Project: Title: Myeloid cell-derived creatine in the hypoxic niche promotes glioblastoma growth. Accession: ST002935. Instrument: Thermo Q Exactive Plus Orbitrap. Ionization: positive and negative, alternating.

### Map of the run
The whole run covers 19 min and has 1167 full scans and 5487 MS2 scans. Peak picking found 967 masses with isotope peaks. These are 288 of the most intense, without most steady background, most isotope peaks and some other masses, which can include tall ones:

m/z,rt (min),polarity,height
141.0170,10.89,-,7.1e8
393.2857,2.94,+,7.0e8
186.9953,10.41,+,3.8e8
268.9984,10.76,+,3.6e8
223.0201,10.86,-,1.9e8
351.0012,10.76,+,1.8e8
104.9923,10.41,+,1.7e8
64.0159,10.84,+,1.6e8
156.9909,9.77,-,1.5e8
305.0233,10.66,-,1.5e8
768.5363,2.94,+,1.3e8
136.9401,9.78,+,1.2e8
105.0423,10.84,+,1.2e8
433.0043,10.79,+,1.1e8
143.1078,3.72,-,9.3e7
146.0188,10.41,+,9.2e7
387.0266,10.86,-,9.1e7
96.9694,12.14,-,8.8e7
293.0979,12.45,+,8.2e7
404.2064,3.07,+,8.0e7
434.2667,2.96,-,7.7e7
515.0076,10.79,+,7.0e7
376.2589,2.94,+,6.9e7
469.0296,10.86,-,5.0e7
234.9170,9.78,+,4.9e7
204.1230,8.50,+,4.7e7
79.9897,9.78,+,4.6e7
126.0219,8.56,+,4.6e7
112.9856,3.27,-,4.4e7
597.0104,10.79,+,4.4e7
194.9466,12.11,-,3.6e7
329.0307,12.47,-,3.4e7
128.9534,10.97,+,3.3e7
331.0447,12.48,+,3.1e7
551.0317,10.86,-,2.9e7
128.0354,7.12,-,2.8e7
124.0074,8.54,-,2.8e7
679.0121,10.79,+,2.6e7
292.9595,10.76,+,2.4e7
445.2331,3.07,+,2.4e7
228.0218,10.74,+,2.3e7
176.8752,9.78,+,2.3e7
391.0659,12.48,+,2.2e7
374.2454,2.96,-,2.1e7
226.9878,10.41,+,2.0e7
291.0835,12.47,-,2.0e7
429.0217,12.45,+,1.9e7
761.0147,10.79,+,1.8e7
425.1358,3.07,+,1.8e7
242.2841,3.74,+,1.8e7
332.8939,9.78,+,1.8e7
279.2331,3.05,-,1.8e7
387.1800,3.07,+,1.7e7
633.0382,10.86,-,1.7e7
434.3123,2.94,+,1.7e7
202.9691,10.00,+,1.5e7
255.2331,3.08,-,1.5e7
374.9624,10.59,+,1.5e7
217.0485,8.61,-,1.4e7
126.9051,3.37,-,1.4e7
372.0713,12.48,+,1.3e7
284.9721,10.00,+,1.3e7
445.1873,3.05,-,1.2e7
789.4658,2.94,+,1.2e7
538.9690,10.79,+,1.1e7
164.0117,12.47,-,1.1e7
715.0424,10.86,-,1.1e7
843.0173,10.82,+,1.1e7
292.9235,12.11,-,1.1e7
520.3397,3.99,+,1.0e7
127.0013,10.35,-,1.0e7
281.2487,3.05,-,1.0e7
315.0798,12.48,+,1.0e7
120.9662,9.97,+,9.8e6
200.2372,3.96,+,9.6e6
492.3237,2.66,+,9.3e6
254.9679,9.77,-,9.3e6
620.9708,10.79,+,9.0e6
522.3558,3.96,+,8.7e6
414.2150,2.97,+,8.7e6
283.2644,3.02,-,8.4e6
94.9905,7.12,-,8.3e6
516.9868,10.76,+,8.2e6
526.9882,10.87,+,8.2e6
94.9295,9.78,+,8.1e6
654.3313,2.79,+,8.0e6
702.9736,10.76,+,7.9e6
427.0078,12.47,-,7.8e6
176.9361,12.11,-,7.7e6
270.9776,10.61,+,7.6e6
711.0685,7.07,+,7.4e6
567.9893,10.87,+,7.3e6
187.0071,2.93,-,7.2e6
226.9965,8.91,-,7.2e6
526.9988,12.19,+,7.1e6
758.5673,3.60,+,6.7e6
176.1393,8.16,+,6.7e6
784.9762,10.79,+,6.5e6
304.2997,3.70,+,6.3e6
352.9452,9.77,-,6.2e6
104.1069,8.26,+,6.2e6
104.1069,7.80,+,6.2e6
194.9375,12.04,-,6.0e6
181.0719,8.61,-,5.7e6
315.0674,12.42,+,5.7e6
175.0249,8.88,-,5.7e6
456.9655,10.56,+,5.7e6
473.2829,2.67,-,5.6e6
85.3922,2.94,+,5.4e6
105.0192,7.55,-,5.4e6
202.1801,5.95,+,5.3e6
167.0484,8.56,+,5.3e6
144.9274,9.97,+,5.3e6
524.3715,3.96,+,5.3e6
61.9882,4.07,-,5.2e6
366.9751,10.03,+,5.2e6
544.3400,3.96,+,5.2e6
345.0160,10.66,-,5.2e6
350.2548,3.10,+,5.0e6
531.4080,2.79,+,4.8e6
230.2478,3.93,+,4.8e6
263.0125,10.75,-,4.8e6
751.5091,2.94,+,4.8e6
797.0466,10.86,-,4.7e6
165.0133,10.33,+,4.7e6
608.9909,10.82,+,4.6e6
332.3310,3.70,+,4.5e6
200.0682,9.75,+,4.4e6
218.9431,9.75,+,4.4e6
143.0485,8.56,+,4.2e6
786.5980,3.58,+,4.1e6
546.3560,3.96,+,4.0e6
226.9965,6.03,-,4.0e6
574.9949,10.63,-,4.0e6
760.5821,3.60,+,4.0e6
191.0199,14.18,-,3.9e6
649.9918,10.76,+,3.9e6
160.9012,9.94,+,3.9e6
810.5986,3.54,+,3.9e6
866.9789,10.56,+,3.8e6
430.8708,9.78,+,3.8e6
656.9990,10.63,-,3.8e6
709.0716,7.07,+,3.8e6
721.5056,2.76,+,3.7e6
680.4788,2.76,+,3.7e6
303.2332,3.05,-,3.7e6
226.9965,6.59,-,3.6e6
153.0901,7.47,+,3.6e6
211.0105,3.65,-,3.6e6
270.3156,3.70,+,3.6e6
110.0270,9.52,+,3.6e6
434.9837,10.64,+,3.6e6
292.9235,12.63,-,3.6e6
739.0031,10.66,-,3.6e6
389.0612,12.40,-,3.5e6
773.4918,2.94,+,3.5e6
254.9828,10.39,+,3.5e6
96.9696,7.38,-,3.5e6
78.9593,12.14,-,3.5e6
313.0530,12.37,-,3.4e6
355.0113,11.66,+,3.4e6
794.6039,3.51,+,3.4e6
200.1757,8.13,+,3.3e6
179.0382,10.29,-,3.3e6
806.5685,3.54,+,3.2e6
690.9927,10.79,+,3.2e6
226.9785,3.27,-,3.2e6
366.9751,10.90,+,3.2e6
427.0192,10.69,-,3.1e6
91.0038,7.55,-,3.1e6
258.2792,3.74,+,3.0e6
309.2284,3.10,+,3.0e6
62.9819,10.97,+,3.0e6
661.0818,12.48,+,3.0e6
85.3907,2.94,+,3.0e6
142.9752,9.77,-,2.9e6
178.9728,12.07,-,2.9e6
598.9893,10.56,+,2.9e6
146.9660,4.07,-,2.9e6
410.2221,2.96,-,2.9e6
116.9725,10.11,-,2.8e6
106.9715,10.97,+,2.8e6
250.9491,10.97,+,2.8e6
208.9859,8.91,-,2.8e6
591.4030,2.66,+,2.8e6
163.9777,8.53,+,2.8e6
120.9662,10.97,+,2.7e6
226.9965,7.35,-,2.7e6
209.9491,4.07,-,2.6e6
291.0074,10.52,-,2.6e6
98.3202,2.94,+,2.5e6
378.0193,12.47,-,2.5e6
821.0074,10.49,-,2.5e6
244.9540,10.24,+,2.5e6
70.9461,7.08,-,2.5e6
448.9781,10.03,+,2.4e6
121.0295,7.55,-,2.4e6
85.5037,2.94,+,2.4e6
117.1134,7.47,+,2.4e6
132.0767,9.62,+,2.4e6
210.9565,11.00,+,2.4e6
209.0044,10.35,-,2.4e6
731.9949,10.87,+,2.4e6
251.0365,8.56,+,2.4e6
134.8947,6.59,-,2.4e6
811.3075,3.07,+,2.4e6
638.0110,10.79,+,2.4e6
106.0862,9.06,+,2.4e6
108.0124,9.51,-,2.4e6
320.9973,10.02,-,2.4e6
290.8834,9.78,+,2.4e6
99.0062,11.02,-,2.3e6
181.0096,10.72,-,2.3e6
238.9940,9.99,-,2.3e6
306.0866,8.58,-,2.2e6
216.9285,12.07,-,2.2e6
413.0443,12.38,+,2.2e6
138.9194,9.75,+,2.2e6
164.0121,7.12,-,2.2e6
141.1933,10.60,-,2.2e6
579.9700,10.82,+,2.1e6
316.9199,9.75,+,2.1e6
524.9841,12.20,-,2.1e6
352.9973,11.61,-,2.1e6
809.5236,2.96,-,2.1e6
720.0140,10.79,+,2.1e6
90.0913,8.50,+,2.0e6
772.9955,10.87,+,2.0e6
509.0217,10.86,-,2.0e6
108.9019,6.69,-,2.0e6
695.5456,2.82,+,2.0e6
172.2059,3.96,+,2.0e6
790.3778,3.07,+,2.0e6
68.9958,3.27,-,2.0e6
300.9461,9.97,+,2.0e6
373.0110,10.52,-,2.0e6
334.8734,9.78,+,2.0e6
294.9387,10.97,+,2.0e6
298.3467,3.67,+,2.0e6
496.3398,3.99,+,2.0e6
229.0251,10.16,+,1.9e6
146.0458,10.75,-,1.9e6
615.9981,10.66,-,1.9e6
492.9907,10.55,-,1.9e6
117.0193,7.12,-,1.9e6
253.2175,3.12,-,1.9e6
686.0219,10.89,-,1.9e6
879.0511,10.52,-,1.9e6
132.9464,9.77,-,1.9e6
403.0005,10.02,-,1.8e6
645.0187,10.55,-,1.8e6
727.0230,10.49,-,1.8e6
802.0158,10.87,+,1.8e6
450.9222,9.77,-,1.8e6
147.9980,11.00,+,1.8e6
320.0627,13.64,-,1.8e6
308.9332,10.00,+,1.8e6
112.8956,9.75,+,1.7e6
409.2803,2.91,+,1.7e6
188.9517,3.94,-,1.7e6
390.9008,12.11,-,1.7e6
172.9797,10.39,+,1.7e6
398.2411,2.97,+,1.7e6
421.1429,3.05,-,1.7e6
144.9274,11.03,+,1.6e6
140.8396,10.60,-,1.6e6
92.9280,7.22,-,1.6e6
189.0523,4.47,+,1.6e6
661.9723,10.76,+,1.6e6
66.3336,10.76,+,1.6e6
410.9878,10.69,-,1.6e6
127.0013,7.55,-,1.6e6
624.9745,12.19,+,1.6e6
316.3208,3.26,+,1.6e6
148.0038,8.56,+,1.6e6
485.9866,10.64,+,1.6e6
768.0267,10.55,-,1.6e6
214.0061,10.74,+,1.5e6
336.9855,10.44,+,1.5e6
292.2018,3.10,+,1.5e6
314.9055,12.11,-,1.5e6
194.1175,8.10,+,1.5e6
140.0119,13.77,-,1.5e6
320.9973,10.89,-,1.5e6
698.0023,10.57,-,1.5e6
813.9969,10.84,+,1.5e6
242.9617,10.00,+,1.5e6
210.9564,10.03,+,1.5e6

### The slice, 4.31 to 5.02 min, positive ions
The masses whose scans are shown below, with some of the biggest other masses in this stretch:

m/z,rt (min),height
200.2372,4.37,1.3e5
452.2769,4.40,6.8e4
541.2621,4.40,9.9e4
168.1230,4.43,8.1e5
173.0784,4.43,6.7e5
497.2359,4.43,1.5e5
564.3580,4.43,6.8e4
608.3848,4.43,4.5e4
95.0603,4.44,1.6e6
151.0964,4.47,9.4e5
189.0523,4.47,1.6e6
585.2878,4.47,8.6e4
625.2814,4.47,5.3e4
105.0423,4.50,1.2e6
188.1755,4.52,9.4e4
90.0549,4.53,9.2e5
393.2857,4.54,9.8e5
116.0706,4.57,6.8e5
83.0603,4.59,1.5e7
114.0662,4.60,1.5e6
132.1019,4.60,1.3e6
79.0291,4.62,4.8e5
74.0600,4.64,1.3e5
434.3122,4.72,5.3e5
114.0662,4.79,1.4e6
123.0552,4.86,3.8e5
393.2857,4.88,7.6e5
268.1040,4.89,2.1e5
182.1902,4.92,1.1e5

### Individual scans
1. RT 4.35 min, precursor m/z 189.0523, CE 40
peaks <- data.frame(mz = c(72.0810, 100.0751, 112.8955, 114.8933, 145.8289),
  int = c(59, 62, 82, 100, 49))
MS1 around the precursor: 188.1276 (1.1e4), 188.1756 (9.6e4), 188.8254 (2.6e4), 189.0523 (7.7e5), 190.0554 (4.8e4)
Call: Composition C6H14KO4+; not identified further. Another ion of the same compound would help confirm this. Some main peaks are unassigned, so the spectrum may be mixed.

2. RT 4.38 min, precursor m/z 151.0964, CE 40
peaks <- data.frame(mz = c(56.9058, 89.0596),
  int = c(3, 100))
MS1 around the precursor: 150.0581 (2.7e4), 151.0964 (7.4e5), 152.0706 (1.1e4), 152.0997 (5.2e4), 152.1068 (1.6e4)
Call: Elutes with scan 1, and the two masses fit one molecule, C6H14O4, as [M+K]+ there and [M+H]+ here. Likely Triethylene glycol, OCCOCCOCCO (C6H14O4, [M+H]+). (p = 0.73). Class: Organooxygen compounds. Another ion of the same compound would help confirm this.
Annotated peaks:
- m/z 89.0596 C4H9O2+ (*CCOCCO)

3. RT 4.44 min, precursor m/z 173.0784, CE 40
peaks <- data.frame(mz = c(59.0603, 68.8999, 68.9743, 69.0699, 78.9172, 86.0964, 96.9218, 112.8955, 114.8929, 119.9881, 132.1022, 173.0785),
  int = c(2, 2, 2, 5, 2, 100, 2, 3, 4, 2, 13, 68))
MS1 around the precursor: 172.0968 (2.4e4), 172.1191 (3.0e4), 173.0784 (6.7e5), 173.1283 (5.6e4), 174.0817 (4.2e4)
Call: Elutes with scan 2, and together they fit one molecule, C6H14O4, as [M+H]+ there and [M+Na]+ here. Without that clue: No confident match or formula.

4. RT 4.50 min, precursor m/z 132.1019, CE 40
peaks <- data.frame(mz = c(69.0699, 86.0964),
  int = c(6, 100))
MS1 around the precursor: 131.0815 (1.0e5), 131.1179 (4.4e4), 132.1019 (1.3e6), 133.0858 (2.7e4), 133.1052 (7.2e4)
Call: [M+H]+ of C6H13NO2; a weak lead is Isoleucine, CCC(C)C(N)C(=O)O or something close to it. (p = 0.53).
Annotated peaks:
- m/z 69.0699 C5H9+
- m/z 86.0964 C5H12N+

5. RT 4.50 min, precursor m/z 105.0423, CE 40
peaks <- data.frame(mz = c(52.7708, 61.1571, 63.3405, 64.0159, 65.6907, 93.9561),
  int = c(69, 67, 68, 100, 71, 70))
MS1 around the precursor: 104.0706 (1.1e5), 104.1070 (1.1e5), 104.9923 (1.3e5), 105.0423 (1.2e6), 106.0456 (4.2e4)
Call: Composition C4H6N2Na+; not identified further. Another ion of the same compound would help confirm this. Some main peaks are unassigned, so the spectrum may be mixed.

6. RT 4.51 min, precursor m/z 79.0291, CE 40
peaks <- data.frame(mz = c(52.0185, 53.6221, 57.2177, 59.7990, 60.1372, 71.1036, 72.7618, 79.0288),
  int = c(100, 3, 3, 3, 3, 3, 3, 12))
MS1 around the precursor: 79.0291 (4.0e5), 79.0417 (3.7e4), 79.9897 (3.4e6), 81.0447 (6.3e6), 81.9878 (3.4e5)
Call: Likely formula C4H2N2 ([M+H]+, ion C4H3N2+). This scan alone may not settle the call. (p = 0.75).
Possible structures for C4H2N2 [M+H]+ (probability):
- fumaronitrile, N#CC=CC#N, p=0.11
- other, p=0.89
Annotated peaks:
- m/z 52.0185 C3H2N+
- m/z 79.0288 C4H3N2+ (precursor)

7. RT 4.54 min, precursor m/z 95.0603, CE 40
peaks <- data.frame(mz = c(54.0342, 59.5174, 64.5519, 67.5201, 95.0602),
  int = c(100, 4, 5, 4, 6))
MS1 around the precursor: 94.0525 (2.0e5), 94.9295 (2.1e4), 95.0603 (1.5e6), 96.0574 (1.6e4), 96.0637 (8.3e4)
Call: Composition C5H7N2+; not identified further. This scan alone may not settle the call. (p = 0.97).
Annotated peaks:
- m/z 54.0342 C3H4N+
- m/z 95.0602 C5H7N2+ (precursor)

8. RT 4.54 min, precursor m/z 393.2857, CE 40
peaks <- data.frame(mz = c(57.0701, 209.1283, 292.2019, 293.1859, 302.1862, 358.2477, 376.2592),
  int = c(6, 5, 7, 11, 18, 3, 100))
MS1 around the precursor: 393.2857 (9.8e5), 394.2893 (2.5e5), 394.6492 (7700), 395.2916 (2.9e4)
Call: Tentatively CC(C)(C)C(=O)Nc1cc(NC(=O)C(C)(C)C)cc(NC(=O)C(C)(C)C)c1 (C21H33N3O3, [M+NH4]+). (p = 0.65). Class: Benzene and substituted derivatives.
Possible structures for C21H33N3O3 [M+NH4]+ (probability):
- CC(C)(C)C(=O)Nc1cc(NC(=O)C(C)(C)C)cc(NC(=O)C(C)(C)C)c1, p=0.65
- N-[3,5-bis(2-methylbutanoylamino)phenyl]-2-methylbutanamide, CCC(C)C(=O)Nc1cc(NC(=O)C(C)CC)cc(NC(=O)C(C)CC)c1, p=0.05
- other, p=0.30
Annotated peaks:
- m/z 57.0701 C4H9+
- m/z 209.1283 C11H17N2O2+
- m/z 292.2019 C16H26N3O2+
- m/z 293.1859 C16H25N2O3+
- m/z 376.2592 C21H34N3O3+

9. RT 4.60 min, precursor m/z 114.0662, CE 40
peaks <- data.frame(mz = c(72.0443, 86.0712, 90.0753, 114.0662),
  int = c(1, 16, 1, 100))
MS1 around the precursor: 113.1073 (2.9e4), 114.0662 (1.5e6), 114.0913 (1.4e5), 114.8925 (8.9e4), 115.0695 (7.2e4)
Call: Likely formula C4H7N3O ([M+H]+, ion C4H8N3O+). (p = 0.78).
Possible structures for C4H7N3O [M+H]+ (probability):
- Creatinine, CN1CC(=O)NC1=N, p=0.30
- other, p=0.70
Annotated peaks:
- m/z 72.0443 C3H6NO+
- m/z 86.0712 C3H8N3+
- m/z 114.0662 C4H8N3O+ (precursor)

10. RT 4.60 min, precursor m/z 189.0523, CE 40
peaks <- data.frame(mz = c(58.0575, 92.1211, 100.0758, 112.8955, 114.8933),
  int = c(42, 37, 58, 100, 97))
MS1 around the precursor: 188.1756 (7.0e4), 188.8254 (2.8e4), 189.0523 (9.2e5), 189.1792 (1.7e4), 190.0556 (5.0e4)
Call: This mass peaks at the same time as that of scan 2, and together they fit one molecule, C6H14O4, as [M+H]+ there and [M+K]+ here. The ion is then C6H14KO4+.

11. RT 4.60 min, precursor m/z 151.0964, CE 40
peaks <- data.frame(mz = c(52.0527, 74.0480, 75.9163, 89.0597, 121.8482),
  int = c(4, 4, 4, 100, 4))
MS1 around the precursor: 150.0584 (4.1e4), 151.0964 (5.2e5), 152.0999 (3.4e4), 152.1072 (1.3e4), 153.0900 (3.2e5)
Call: This mass peaks at the same time as that of scan 1, and together they fit one molecule, C6H14O4, as [M+K]+ there and [M+H]+ here. The ion is then C6H15O4+.
Possible structures for C6H14O4 [M+H]+ (probability):
- Triethylene glycol, OCCOCCOCCO, p=0.41
- other, p=0.59
Annotated peaks:
- m/z 89.0597 C4H9O2+

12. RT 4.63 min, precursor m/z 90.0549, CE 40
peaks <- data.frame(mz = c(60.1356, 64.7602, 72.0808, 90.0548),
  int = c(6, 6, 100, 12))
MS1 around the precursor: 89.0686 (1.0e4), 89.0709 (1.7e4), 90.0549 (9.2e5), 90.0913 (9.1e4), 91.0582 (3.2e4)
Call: Composition C3H8NO2+; not identified further. This scan alone may not settle the call. Some main peaks are unassigned, so the spectrum may be mixed.

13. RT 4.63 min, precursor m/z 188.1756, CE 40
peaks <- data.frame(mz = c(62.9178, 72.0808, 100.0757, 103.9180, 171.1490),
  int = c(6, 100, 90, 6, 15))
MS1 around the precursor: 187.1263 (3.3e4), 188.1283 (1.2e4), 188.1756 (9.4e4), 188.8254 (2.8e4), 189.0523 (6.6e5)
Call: [M+H]+ of C9H21N3O; probably N1-Acetylspermidine, CC(=O)NCCCNCCCCN or a near isomer. (p = 0.71). Class: Carboximidic acids and derivatives.
Possible structures for C9H21N3O [M+H]+ (probability):
- N1-Acetylspermidine, CC(=O)NCCCNCCCCN, p=0.35
- other, p=0.65
Annotated peaks:
- m/z 72.0808 C4H10N+
- m/z 100.0757 C5H10NO+
- m/z 171.1490 C9H19N2O+

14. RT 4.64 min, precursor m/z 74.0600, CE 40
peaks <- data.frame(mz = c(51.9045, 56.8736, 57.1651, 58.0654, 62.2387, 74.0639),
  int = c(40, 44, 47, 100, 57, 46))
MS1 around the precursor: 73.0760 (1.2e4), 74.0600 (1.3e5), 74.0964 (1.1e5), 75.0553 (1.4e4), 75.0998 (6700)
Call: Composition C3H8NO+; not identified further. This scan alone may not settle the call. Some main peaks are unassigned, so the spectrum may be mixed.

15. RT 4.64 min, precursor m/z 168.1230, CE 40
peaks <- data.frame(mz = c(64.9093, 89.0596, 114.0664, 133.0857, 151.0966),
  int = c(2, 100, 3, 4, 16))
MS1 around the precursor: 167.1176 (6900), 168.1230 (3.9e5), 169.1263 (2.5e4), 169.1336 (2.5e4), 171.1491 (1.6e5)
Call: This mass peaks at the same time as that of scan 2, and together they fit one molecule, C6H14O4, as [M+H]+ there and [M+NH4]+ here. Likely Triethylene glycol, OCCOCCOCCO (C6H14O4, [M+NH4]+). (p = 0.81). Class: Organooxygen compounds.
Possible structures for C6H14O4 [M+NH4]+ (probability):
- Triethylene glycol, OCCOCCOCCO, p=0.81
- other, p=0.19
Annotated peaks:
- m/z 89.0596 C4H9O2+ (*CCOCCO)
- m/z 151.0966 C6H15O4+

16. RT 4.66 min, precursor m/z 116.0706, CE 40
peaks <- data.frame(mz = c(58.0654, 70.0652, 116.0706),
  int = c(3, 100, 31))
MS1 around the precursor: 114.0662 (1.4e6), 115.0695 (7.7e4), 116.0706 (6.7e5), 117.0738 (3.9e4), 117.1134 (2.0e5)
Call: Tentatively Proline, O=C(O)C1CCCN1 (C5H9NO2, [M+H]+). (p = 0.61). Class: Carboxylic acids and derivatives.
Possible structures for C5H9NO2 [M+H]+ (probability):
- Proline, O=C(O)C1CCCN1, p=0.61
- other, p=0.39
Annotated peaks:
- m/z 70.0652 C4H8N+
- m/z 116.0706 C5H10NO2+ (precursor)

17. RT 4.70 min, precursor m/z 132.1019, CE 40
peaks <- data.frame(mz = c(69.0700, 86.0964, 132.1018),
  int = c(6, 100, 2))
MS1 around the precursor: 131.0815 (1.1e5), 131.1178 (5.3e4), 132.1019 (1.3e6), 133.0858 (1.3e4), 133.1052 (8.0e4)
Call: [M+H]+ of C6H13NO2; a weak lead is Isoleucine, CCC(C)C(N)C(=O)O or something close to it. (p = 0.53).
Annotated peaks:
- m/z 69.0700 C5H9+
- m/z 86.0964 C5H12N+
- m/z 132.1018 C6H14NO2+ (precursor)

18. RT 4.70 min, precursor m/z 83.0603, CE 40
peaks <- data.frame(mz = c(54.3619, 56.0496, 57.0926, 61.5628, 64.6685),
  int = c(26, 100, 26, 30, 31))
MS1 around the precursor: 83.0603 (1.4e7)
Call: Composition C4H7N2+; not identified further. This scan alone may not settle the call. Some main peaks are unassigned, so the spectrum may be mixed.

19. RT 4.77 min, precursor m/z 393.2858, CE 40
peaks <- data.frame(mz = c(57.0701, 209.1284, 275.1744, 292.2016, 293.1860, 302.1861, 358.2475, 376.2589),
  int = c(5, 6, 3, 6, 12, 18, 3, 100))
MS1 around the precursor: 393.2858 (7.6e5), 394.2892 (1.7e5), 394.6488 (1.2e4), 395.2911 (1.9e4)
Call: Tentatively CC(C)(C)C(=O)Nc1cc(NC(=O)C(C)(C)C)cc(NC(=O)C(C)(C)C)c1 (C21H33N3O3, [M+NH4]+). (p = 0.65). Class: Benzene and substituted derivatives.
Possible structures for C21H33N3O3 [M+NH4]+ (probability):
- CC(C)(C)C(=O)Nc1cc(NC(=O)C(C)(C)C)cc(NC(=O)C(C)(C)C)c1, p=0.65
- N-[3,5-bis(2-methylbutanoylamino)phenyl]-2-methylbutanamide, CCC(C)C(=O)Nc1cc(NC(=O)C(C)CC)cc(NC(=O)C(C)CC)c1, p=0.05
- other, p=0.30
Annotated peaks:
- m/z 57.0701 C4H9+
- m/z 209.1284 C11H17N2O2+
- m/z 292.2016 C16H26N3O2+
- m/z 293.1860 C16H25N2O3+
- m/z 376.2589 C21H34N3O3+

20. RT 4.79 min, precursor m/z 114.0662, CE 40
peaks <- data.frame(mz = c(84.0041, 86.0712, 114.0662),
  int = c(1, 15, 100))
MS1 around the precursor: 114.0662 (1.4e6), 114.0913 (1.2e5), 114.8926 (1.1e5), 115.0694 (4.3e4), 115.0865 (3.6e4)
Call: Tentatively Creatinine, CN1CC(=O)NC1=N (C4H7N3O, [M+H]+). This scan alone may not settle the call. (p = 0.50).
Possible structures (probability):
- Creatinine, CN1CC(=O)NC1=N as [M+H]+, p=0.50
- Creatine, CN(CC(=O)O)C(=N)N as [M+H-H2O]+, p=0.06
- other, p=0.44
Annotated peaks:
- m/z 86.0712 C3H8N3+
- m/z 114.0662 C4H8N3O+ (precursor)

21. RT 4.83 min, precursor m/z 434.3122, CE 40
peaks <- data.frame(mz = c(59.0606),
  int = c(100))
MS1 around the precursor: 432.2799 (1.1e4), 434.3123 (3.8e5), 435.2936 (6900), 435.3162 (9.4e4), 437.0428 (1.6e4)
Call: Best ion formula, uncertain: C23H40N5O3+. Another ion of the same compound would help confirm this. (p = 0.80).
Annotated peaks:
- m/z 59.0606 C2H7N2+

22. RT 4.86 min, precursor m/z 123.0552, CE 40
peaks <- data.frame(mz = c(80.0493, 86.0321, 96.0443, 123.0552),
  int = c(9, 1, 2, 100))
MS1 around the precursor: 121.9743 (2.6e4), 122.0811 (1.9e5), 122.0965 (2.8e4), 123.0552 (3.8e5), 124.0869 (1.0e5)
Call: Likely formula C6H6N2O ([M+H]+, ion C6H7N2O+). (p = 0.77).
Possible structures for C6H6N2O [M+H]+ (probability):
- Nicotinamide, NC(=O)c1cccnc1, p=0.21
- Isonicotinamide, NC(=O)c1ccncc1, p=0.09
- other, p=0.70
Annotated peaks:
- m/z 80.0493 C5H6N+
- m/z 96.0443 C5H6NO+
- m/z 123.0552 C6H7N2O+ (precursor)

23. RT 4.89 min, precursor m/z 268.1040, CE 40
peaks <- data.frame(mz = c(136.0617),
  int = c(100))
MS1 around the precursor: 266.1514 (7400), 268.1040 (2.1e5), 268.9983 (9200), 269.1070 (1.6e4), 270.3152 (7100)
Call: Composition C10H14N5O4+; not identified further. This scan alone may not settle the call. (p = 0.96).
Possible structures for C10H13N5O4 [M+H]+ (probability):
- 2-(hydroxymethyl)-5-(2-imino-1H-purin-9-yl)oxolane-3,4-diol, N=c1nc2c(c[nH]1)ncn2C1OC(CO)C(O)C1O, p=0.11
- Adenosine, Nc1ncnc2c1ncn2C1OC(CO)C(O)C1O, p=0.04
- other, p=0.85
Annotated peaks:
- m/z 136.0617 C5H6N5+

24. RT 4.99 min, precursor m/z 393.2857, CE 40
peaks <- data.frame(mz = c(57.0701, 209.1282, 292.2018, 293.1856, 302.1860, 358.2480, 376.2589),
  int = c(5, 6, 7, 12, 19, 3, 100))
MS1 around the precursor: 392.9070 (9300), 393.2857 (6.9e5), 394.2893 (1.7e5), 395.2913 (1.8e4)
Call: Tentatively CC(C)(C)C(=O)Nc1cc(NC(=O)C(C)(C)C)cc(NC(=O)C(C)(C)C)c1 (C21H33N3O3, [M+NH4]+). (p = 0.65). Class: Benzene and substituted derivatives.
Possible structures for C21H33N3O3 [M+NH4]+ (probability):
- CC(C)(C)C(=O)Nc1cc(NC(=O)C(C)(C)C)cc(NC(=O)C(C)(C)C)c1, p=0.65
- N-[3,5-bis(2-methylbutanoylamino)phenyl]-2-methylbutanamide, CCC(C)C(=O)Nc1cc(NC(=O)C(C)CC)cc(NC(=O)C(C)CC)c1, p=0.05
- other, p=0.30
Annotated peaks:
- m/z 57.0701 C4H9+
- m/z 209.1282 C11H17N2O2+
- m/z 292.2018 C16H26N3O2+
- m/z 293.1856 C16H25N2O3+
- m/z 376.2589 C21H34N3O3+

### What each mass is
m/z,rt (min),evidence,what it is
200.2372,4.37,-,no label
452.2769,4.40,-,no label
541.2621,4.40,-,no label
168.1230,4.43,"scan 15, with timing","probably [M+NH4]+ of the molecule that gives 151.0964 (likely Triethylene glycol), usually a lab contaminant"
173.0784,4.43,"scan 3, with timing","probably [M+Na]+ of the molecule that gives 151.0964 (likely Triethylene glycol), usually a lab contaminant"
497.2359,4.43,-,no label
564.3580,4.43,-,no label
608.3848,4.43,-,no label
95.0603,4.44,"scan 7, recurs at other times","probably C5H7N2+ (perhaps background, or a peak's tail)"
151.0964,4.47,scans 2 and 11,"likely Triethylene glycol, C6H14O4 [M+H]+, usually a lab contaminant"
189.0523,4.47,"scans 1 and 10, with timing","probably [M+K]+ of the molecule that gives 151.0964 (likely Triethylene glycol), usually a lab contaminant"
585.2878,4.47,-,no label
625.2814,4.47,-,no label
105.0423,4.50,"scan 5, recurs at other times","probably C4H6N2Na+ (the spectrum may be mixed) (perhaps background, or a peak's tail)"
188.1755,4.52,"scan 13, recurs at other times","likely N1-Acetylspermidine or an isomer, C9H21N3O [M+H]+ (perhaps background, or a peak's tail)"
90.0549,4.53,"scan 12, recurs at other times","probably C3H8NO2+ (the spectrum may be mixed) (perhaps background, or a peak's tail)"
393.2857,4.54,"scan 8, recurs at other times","tentatively CC(C)(C)C(=O)Nc1cc(NC(=O)C(C)(C)C)cc(NC(=O)C(C)(C)C)c1, C21H33N3O3 [M+NH4]+, usually a lab contaminant (perhaps background, or a peak's tail)"
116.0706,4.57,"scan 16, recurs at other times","tentatively Proline, C5H9NO2 [M+H]+ (perhaps background, or a peak's tail)"
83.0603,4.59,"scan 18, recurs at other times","probably C4H7N2+ (the spectrum may be mixed) (perhaps background, or a peak's tail)"
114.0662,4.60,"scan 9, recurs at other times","probably C4H7N3O [M+H]+ (perhaps background, or a peak's tail)"
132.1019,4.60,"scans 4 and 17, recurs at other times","tentatively Isoleucine or an isomer, C6H13NO2 [M+H]+ (perhaps background, or a peak's tail)"
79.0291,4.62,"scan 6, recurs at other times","probably C4H2N2 [M+H]+ (perhaps background, or a peak's tail)"
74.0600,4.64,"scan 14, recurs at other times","probably C3H8NO+ (the spectrum may be mixed) (perhaps background, or a peak's tail)"
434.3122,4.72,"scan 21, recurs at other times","tentatively C23H40N5O3+ (perhaps background, or a peak's tail)"
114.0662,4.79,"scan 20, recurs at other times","tentatively Creatinine, C4H7N3O [M+H]+ (perhaps background, or a peak's tail)"
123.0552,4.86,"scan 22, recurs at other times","probably C6H6N2O [M+H]+ (perhaps background, or a peak's tail)"
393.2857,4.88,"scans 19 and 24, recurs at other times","tentatively CC(C)(C)C(=O)Nc1cc(NC(=O)C(C)(C)C)cc(NC(=O)C(C)(C)C)c1, C21H33N3O3 [M+NH4]+, usually a lab contaminant (perhaps background, or a peak's tail)"
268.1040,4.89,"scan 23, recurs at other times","probably C10H14N5O4+ (perhaps background, or a peak's tail)"
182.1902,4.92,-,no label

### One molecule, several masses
- At 4.47 min, 4 masses probably come from one molecule, likely Triethylene glycol (C6H14O4), usually a lab contaminant: 151.0964 [M+H]+, 173.0784 [M+Na]+, 168.1230 [M+NH4]+ and 189.0523 [M+K]+.